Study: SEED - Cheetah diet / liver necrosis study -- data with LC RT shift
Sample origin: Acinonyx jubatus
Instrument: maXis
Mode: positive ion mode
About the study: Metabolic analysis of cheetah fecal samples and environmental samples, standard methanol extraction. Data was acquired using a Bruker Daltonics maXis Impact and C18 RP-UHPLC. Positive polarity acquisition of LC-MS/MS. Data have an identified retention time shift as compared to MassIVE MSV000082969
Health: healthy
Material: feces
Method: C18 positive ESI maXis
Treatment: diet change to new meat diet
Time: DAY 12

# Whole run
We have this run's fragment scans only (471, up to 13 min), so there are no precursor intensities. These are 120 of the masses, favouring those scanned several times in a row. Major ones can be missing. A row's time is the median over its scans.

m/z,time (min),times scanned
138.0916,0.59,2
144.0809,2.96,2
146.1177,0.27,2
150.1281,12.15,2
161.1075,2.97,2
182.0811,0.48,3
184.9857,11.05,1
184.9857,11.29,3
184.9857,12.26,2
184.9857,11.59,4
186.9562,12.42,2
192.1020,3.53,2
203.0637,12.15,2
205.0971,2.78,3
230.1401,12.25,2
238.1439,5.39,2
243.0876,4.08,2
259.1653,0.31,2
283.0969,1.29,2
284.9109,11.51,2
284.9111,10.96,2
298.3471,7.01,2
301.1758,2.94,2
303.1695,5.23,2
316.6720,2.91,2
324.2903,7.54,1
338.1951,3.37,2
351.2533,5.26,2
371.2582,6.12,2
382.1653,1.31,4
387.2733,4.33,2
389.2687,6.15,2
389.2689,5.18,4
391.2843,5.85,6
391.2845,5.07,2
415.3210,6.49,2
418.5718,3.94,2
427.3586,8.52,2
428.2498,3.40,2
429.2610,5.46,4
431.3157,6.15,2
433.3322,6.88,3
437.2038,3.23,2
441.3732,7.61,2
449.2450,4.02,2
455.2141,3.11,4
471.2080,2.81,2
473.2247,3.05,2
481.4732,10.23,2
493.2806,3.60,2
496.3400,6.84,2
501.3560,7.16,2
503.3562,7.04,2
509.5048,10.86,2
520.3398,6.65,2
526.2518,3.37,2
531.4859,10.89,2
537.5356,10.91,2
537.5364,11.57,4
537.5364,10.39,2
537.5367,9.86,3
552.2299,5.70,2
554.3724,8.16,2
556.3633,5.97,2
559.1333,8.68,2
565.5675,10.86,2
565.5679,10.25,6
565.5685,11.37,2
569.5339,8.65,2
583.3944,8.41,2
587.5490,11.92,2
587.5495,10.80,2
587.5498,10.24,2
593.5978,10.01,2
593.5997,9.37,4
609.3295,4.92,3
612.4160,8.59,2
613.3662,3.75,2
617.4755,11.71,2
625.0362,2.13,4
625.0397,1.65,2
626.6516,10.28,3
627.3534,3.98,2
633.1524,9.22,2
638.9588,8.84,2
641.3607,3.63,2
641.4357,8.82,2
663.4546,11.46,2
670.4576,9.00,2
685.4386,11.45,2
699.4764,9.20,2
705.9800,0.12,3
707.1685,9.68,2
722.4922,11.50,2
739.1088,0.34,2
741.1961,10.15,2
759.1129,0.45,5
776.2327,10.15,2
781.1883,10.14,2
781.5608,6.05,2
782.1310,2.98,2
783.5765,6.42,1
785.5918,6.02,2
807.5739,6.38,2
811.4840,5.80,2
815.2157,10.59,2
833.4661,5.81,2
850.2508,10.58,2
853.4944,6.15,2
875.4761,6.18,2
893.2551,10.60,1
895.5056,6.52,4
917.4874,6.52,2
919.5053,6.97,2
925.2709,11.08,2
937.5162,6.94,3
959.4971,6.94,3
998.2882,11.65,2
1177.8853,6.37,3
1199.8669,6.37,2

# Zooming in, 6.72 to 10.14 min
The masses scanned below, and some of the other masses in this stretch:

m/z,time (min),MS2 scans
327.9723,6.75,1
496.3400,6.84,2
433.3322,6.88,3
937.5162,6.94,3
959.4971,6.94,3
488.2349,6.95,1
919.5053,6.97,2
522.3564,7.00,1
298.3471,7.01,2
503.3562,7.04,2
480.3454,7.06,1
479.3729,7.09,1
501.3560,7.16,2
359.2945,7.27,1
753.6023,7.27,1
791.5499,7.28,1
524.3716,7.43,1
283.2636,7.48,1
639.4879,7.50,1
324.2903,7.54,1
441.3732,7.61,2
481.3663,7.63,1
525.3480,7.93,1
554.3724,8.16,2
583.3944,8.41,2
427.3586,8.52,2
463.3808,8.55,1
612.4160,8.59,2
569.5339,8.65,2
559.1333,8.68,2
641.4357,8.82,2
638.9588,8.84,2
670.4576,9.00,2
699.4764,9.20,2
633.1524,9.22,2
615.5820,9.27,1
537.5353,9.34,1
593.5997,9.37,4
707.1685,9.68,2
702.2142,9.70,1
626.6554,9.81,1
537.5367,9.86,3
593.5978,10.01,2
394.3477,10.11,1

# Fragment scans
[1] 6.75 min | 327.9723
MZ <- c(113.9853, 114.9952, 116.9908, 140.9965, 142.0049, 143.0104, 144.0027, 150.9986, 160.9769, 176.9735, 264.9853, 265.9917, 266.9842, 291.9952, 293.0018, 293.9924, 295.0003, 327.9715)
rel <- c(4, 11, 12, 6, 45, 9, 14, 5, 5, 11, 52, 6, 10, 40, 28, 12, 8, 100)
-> Ion C9H6Cl2F6NO+, likely [M+H]+ of C9H5Cl2F6NO; structure open.
Peaks:
  327.9715 C9H6Cl2F6NO+ precursor
  291.9952 C9H5ClF6NO+ loss of HCl
  264.9853 C8H4ClF6O+ loss of CH2ClN
  176.9735 C6H5Cl2NO+•
  144.0027 C3H5ClF2NO+ loss of C6HClF4
  142.0049 C6H5ClNO+ loss of C3HClF6
  114.9952 C5H4ClO+
Chance of each structure for C9H5Cl2F6NO [M+H]+:
  48% 2,5-dichloro-4-(1,1,2,3,3,3-hexafluoropropoxy)aniline, Nc1cc(Cl)c(OC(F)(F)C(F)C(F)(F)F)cc1Cl
  3% Nc1c(Cl)cc(OC(F)(F)C(F)C(F)(F)F)cc1Cl (in silico)
  49% something else

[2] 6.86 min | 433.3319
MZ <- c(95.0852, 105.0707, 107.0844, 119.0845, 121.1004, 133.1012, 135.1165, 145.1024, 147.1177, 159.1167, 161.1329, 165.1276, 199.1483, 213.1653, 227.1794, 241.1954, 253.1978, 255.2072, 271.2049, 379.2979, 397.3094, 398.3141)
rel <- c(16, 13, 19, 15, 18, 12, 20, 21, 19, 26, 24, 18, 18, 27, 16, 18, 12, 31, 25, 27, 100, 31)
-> [M+H-H2O]+ of C27H46O5; probably trihydroxycholestanoic acid, CC(CCCC(C)C1CCC2C3C(O)CC4CC(O)CCC4(C)C3CC(O)C12C)C(=O)O or a near isomer.
Peaks:
  397.3094 C27H41O2+ loss of 2 H2O
  271.2049 C19H27O+ loss of C8H18O3
  241.1954 C18H25+ loss of C9H20O4
  227.1794 C17H23+
  199.1483 C15H19+
  165.1276 C11H17O+
  161.1329 C12H17+
  159.1167 C12H15+
  147.1177 C11H15+
  135.1165 C10H15+
  133.1012 C10H13+
  121.1004 C9H13+
  105.0707 C8H9+
  95.0852 C7H11+
Chance of each structure:
  13% trihydroxycholestanoic acid, CC(CCCC(C)C1CCC2C3C(O)CC4CC(O)CCC4(C)C3CC(O)C12C)C(=O)O as [M+H-H2O]+
  4% 3beta,7alpha-Dihydroxy-5-cholestenoate, CC(CCCC(C)C1CCC2C3C(O)C=C4CC(O)CCC4(C)C3CCC12C)C(=O)O as [M+H]+
  4% 3beta,4beta-dihydroxycholest-5-en-26-oate, CC(CCCC(C)C1CCC2C3CC=C4C(O)C(O)CCC4(C)C3CCC12C)C(=O)O as [M+H]+
  79% something else

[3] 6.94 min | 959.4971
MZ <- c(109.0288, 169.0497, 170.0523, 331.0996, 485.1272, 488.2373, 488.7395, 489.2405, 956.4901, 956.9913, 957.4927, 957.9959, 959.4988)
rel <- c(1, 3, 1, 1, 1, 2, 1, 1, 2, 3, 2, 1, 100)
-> Ion formula C49H76NaO17+; adduct and structure open. This ion alone may not settle the call.

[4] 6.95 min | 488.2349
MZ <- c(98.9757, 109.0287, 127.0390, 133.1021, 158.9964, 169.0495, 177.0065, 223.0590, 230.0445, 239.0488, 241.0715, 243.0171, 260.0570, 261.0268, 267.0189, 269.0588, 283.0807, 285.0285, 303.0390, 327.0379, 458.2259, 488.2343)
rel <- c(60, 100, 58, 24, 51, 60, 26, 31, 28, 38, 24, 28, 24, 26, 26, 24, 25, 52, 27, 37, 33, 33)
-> Neutral losses: CH2O to 458.2259. Fragments with one fitting formula: 127.0390 C6H7O3+, 109.0287 C6H5O2+.

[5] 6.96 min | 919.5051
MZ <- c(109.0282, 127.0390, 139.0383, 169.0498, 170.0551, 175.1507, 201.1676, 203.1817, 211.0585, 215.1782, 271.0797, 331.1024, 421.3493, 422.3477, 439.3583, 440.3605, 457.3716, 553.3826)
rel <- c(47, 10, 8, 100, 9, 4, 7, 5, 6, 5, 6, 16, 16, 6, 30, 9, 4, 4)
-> Tentative composition C49H75O16+. This ion alone may not settle the call.
Peaks:
  439.3583 C30H47O2+
  331.1024 C14H19O9+
  169.0498 C8H9O4+
  139.0383 C7H7O3+
  127.0390 C6H7O3+
  109.0282 C6H5O2+

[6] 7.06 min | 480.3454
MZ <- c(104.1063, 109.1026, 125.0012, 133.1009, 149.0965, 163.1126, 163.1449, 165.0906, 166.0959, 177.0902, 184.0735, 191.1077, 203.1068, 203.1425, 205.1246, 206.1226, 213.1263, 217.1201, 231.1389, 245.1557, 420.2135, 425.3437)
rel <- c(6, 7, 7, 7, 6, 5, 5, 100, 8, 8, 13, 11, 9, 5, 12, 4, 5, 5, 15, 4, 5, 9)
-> Ion C24H51NO6P+, likely [M+H]+ of C24H50NO6P; structure open.
Peaks:
  231.1389 C15H19O2+
  213.1263 C8H22O4P+
  203.1425 C14H19O+
  203.1068 C13H15O2+
  191.1077 C12H15O2+
  184.0735 C5H15NO4P+
  177.0902 C11H13O2+
  165.0906 C10H13O2+
  163.1126 C11H15O+
  149.0965 C10H13O+
  133.1009 C10H13+
  104.1063 C5H14NO+

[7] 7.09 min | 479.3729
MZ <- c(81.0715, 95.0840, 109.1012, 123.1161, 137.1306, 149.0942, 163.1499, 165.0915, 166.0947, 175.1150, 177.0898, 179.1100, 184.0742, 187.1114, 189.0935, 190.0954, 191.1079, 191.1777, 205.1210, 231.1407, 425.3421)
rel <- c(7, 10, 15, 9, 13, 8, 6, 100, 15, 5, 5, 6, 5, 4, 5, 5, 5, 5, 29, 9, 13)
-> Ion C29H51O5+, likely [M+H]+ of C29H50O5; structure open. A better scan would help confirm this.
Peaks:
  425.3421 C29H45O2+ loss of 3 H2O
  191.1079 C12H15O2+
  187.1114 C13H15O+
  165.0915 C10H13O2+
  123.1161 C9H15+
  109.1012 C8H13+
Chance of each structure for C29H50O5 [M+H]+:
  41% Cc1c(C)c2c(c(C)c1O)CCC(C)(CCCC(C)CCCC(C)(O)CCC(O)C(C)(C)O)O2
  8% Cc1c(C)c2c(c(C)c1O)CCC(C)(CCCC(CO)CCCC(CO)CCCC(C)CO)O2
  6% CCC(O)C(O)CCC(C)(O)CCCC(C)CCCC1(C)CCc2c(C)c(O)c(C)c(C)c2O1
  45% something else

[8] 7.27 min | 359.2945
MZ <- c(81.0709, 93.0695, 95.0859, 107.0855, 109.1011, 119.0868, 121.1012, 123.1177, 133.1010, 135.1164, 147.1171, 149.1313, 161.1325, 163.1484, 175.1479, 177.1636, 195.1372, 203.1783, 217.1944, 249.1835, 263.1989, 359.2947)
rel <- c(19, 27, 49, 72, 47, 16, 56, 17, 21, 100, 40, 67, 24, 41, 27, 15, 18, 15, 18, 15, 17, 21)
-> [M+H-H2O]+ of C24H40O3; best candidate, uncertain: Lithocholic acid, CC(CCC(=O)O)C1CCC2C3CCC4CC(O)CCC4(C)C3CCC12C.
Peaks:
  359.2947 C24H39O2+ precursor
  217.1944 C16H25+ loss of C8H14O2
  195.1372 C12H19O2+ loss of C12H20
  177.1636 C13H21+ loss of C11H18O2
  175.1479 C13H19+ loss of C11H20O2
  163.1484 C12H19+ loss of C12H20O2
  161.1325 C12H17+ loss of C12H22O2
  147.1171 C11H15+
  135.1164 C10H15+
  133.1010 C10H13+
  123.1177 C9H15+
  121.1012 C9H13+
  109.1011 C8H13+
  107.0855 C8H11+
  95.0859 C7H11+
  93.0695 C7H9+
  81.0709 C6H9+
Chance of each structure for C24H40O3 [M+H-H2O]+:
  59% Lithocholic acid, CC(CCC(=O)O)C1CCC2C3CCC4CC(O)CCC4(C)C3CCC12C
  4% CC(CCC(=O)O)C1CCC2C3CCC4CCCC(O)C4(C)C3CCC12C
  3% 7alpha-Hydroxy-5beta-cholan-24-oic Acid, CC(CCC(=O)O)C1CCC2C3C(O)CC4CCCCC4(C)C3CCC12C
  34% something else

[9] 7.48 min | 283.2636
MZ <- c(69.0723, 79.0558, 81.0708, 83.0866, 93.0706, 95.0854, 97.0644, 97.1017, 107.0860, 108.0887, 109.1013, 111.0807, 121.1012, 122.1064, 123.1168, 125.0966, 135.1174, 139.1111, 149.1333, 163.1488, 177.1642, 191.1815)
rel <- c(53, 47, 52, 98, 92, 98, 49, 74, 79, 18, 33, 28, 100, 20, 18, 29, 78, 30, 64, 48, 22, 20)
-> Ion C18H35O2+, likely [M+H]+ of C18H34O2; structure open. Class: Fatty Acyls.
Peaks:
  149.1333 C11H17+
  139.1111 C9H15O+ loss of C9H20O
  135.1174 C10H15+
  125.0966 C8H13O+ loss of C10H22O
  123.1168 C9H15+ loss of C9H20O2
  121.1012 C9H13+
  111.0807 C7H11O+ loss of C11H24O
  109.1013 C8H13+ loss of C10H22O2
  107.0860 C8H11+
  97.1017 C7H13+ loss of C11H22O2
  97.0644 C6H9O+ loss of C12H26O
  95.0854 C7H11+ loss of C11H24O2
  93.0706 C7H9+
  83.0866 C6H11+
  81.0708 C6H9+

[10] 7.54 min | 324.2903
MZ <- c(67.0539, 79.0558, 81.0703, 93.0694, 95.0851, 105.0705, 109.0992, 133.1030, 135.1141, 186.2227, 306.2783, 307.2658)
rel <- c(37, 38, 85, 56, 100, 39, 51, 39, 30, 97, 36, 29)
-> Tentatively the lipid NAE 18:2 (C20H37NO2, [M+H]+).
Peaks:
  306.2783 C20H36NO+ loss of H2O
  186.2227 C12H28N+ loss of C8H10O2
  105.0705 C8H9+
  95.0851 C7H11+
  93.0694 C7H9+
  81.0703 C6H9+
  67.0539 C5H7+

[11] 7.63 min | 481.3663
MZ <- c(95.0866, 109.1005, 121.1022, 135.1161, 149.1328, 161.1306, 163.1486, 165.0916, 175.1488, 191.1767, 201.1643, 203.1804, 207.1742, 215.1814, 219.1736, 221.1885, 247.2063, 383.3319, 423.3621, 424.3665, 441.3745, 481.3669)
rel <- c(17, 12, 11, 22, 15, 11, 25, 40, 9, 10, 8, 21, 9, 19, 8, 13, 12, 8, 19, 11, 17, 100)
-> Ion C30H50NaO3+, likely [M+Na]+ of C30H50O3; structure open.
Peaks:
  481.3669 C30H50NaO3+ precursor
  441.3745 C30H49O2+ loss of HNaO
  424.3665 C28H49NaO+•
  383.3319 C27H43O+ loss of C3H7NaO2
  247.2063 C17H27O+
  221.1885 C13H26NaO+
  207.1742 C14H23O+
  203.1804 C15H23+
  201.1643 C15H21+
  175.1488 C13H19+
  165.0916 C10H13O2+
  163.1486 C12H19+
  149.1328 C11H17+
  135.1161 C10H15+
  121.1022 C9H13+
  109.1005 C8H13+
  95.0866 C7H11+

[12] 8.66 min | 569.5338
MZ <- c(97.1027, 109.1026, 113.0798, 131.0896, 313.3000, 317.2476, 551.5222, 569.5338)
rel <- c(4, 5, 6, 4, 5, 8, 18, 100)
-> Reads as inorganic or metal-containing ion. A better scan would help confirm this.

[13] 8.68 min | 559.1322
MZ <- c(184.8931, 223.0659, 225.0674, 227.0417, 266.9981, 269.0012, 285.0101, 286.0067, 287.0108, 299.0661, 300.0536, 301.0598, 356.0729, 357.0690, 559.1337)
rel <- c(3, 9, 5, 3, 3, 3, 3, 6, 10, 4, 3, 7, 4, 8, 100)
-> Reads as siloxane background ion. A better scan would help confirm this.

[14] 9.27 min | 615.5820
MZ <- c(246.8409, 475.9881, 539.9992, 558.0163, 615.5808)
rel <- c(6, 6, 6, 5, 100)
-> Ion formula C38H76N2NaO2+; adduct and structure open. This ion alone may not settle the call.

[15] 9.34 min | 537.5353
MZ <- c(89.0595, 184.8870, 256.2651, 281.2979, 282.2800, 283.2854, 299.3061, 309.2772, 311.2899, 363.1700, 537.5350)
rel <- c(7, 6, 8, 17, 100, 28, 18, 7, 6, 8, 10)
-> Tentatively N-[2-(hexadecanoylamino)ethyl]hexadecanamide, CCCCCCCCCCCCCCCC(=O)NCCNC(=O)CCCCCCCCCCCCCCC or a related isomer (C34H68N2O2, [M+H]+). A better scan would help confirm this.
Peaks:
  537.5350 C34H69N2O2+ precursor
  299.3061 C18H39N2O+
  282.2800 C18H36NO+

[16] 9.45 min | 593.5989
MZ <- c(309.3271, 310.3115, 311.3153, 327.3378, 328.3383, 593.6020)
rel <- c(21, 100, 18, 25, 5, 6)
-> [M+H]+ of C38H76N2O2; probably CCCCCCCCCCCCCCCCCC(=O)NCCNC(=O)CCCCCCCCCCCCCCCCC or a near isomer.
Peaks:
  593.6020 C38H77N2O2+ precursor
  327.3378 C20H43N2O+
  310.3115 C20H40NO+
  309.3271 C20H41N2+

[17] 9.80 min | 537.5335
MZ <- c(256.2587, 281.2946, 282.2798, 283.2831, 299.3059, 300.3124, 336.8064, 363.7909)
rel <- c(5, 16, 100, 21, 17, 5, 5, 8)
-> Tentatively N-[2-(hexadecanoylamino)ethyl]hexadecanamide, CCCCCCCCCCCCCCCC(=O)NCCNC(=O)CCCCCCCCCCCCCCC or a related isomer (C34H68N2O2, [M+H]+). A better scan would help confirm this.
Peaks:
  299.3059 C18H39N2O+
  282.2798 C18H36NO+
  281.2946 C18H37N2+

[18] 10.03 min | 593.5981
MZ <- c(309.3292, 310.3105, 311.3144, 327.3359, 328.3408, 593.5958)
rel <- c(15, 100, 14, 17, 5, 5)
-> Tentative composition C38H77N2O2+. The call may need more than this one scan.
Peaks:
  593.5958 C38H77N2O2+ precursor
  327.3359 C20H43N2O+
  310.3105 C20H40NO+
Chance of each structure for C38H76N2O2 [M+H]+:
  52% CCCCCCCCCCCCCCCCCC(=O)NCCNC(=O)CCCCCCCCCCCCCCCCC
  3% N-(2-aminoethyl)-N-octadecanoyloctadecanamide, CCCCCCCCCCCCCCCCCC(=O)N(CCN)C(=O)CCCCCCCCCCCCCCCCC
  45% something else

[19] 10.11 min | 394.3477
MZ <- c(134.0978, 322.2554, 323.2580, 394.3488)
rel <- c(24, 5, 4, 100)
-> Ion formula C28H44N+; adduct and structure open. A better scan would help confirm this.

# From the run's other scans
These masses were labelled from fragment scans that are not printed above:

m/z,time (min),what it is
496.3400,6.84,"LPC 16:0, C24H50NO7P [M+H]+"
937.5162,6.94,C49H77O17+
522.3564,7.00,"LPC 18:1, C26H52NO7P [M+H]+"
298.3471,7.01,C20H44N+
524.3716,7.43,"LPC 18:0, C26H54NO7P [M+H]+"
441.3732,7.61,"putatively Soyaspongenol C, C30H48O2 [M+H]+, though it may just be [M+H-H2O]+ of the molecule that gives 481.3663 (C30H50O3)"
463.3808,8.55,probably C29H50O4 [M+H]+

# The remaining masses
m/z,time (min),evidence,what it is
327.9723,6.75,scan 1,probably C9H5Cl2F6NO [M+H]+
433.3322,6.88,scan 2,"likely trihydroxycholestanoic acid or an isomer, C27H46O5 [M+H-H2O]+"
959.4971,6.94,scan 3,probably C49H76NaO17+
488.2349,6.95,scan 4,unassigned
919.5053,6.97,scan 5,tentatively C49H75O16+
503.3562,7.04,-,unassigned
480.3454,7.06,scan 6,probably C24H50NO6P [M+H]+
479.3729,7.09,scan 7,probably C29H50O5 [M+H]+
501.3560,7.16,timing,probably [M+Na]+ of the molecule that gives 479.3729 (C29H50O5)
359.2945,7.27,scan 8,"tentatively Lithocholic acid, C24H40O3 [M+H-H2O]+"
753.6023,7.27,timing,probably [2M+H]+ of the molecule that gives 359.2945 (tentatively Lithocholic acid)
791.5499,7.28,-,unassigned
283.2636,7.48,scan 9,probably C18H34O2 [M+H]+
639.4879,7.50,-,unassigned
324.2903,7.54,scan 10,"tentatively NAE 18:2, C20H37NO2 [M+H]+"
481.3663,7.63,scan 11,probably C30H50O3 [M+Na]+
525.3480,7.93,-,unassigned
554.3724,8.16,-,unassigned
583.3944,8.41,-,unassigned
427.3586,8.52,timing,probably [M+H-2H2O]+ of the molecule that gives 463.3808 (C29H50O4)
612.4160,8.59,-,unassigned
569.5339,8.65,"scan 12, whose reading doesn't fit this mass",unassigned
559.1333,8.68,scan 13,probably a siloxane background ion
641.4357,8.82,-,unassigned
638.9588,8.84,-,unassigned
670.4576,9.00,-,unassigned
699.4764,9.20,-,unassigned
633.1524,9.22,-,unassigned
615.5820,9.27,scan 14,probably C38H76N2NaO2+
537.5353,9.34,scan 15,"tentatively N-[2-(hexadecanoylamino)ethyl]hexadecanamide or an isomer, C34H68N2O2 [M+H]+, usually a lab contaminant"
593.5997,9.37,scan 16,"likely CCCCCCCCCCCCCCCCCC(=O)NCCNC(=O)CCCCCCCCCCCCCCCCC or an isomer, C38H76N2O2 [M+H]+, usually a lab contaminant"
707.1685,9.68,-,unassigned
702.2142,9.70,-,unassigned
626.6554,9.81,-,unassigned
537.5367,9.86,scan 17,"tentatively N-[2-(hexadecanoylamino)ethyl]hexadecanamide or an isomer, C34H68N2O2 [M+H]+, usually a lab contaminant"
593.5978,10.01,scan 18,tentatively C38H77N2O2+
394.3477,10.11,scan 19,probably C28H44N+

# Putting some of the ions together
- At 7.09 min, 2 masses probably come from one molecule, C29H50O5: 479.3729 [M+H]+ and 501.3560 [M+Na]+.
- At 7.27 min, 2 masses probably come from one molecule, tentatively Lithocholic acid (C24H40O3): 359.2945 [M+H-H2O]+ and 753.6023 [2M+H]+.
- At 8.55 min, 2 masses probably come from one molecule, C29H50O4: 463.3808 [M+H]+ and 427.3586 [M+H-2H2O]+.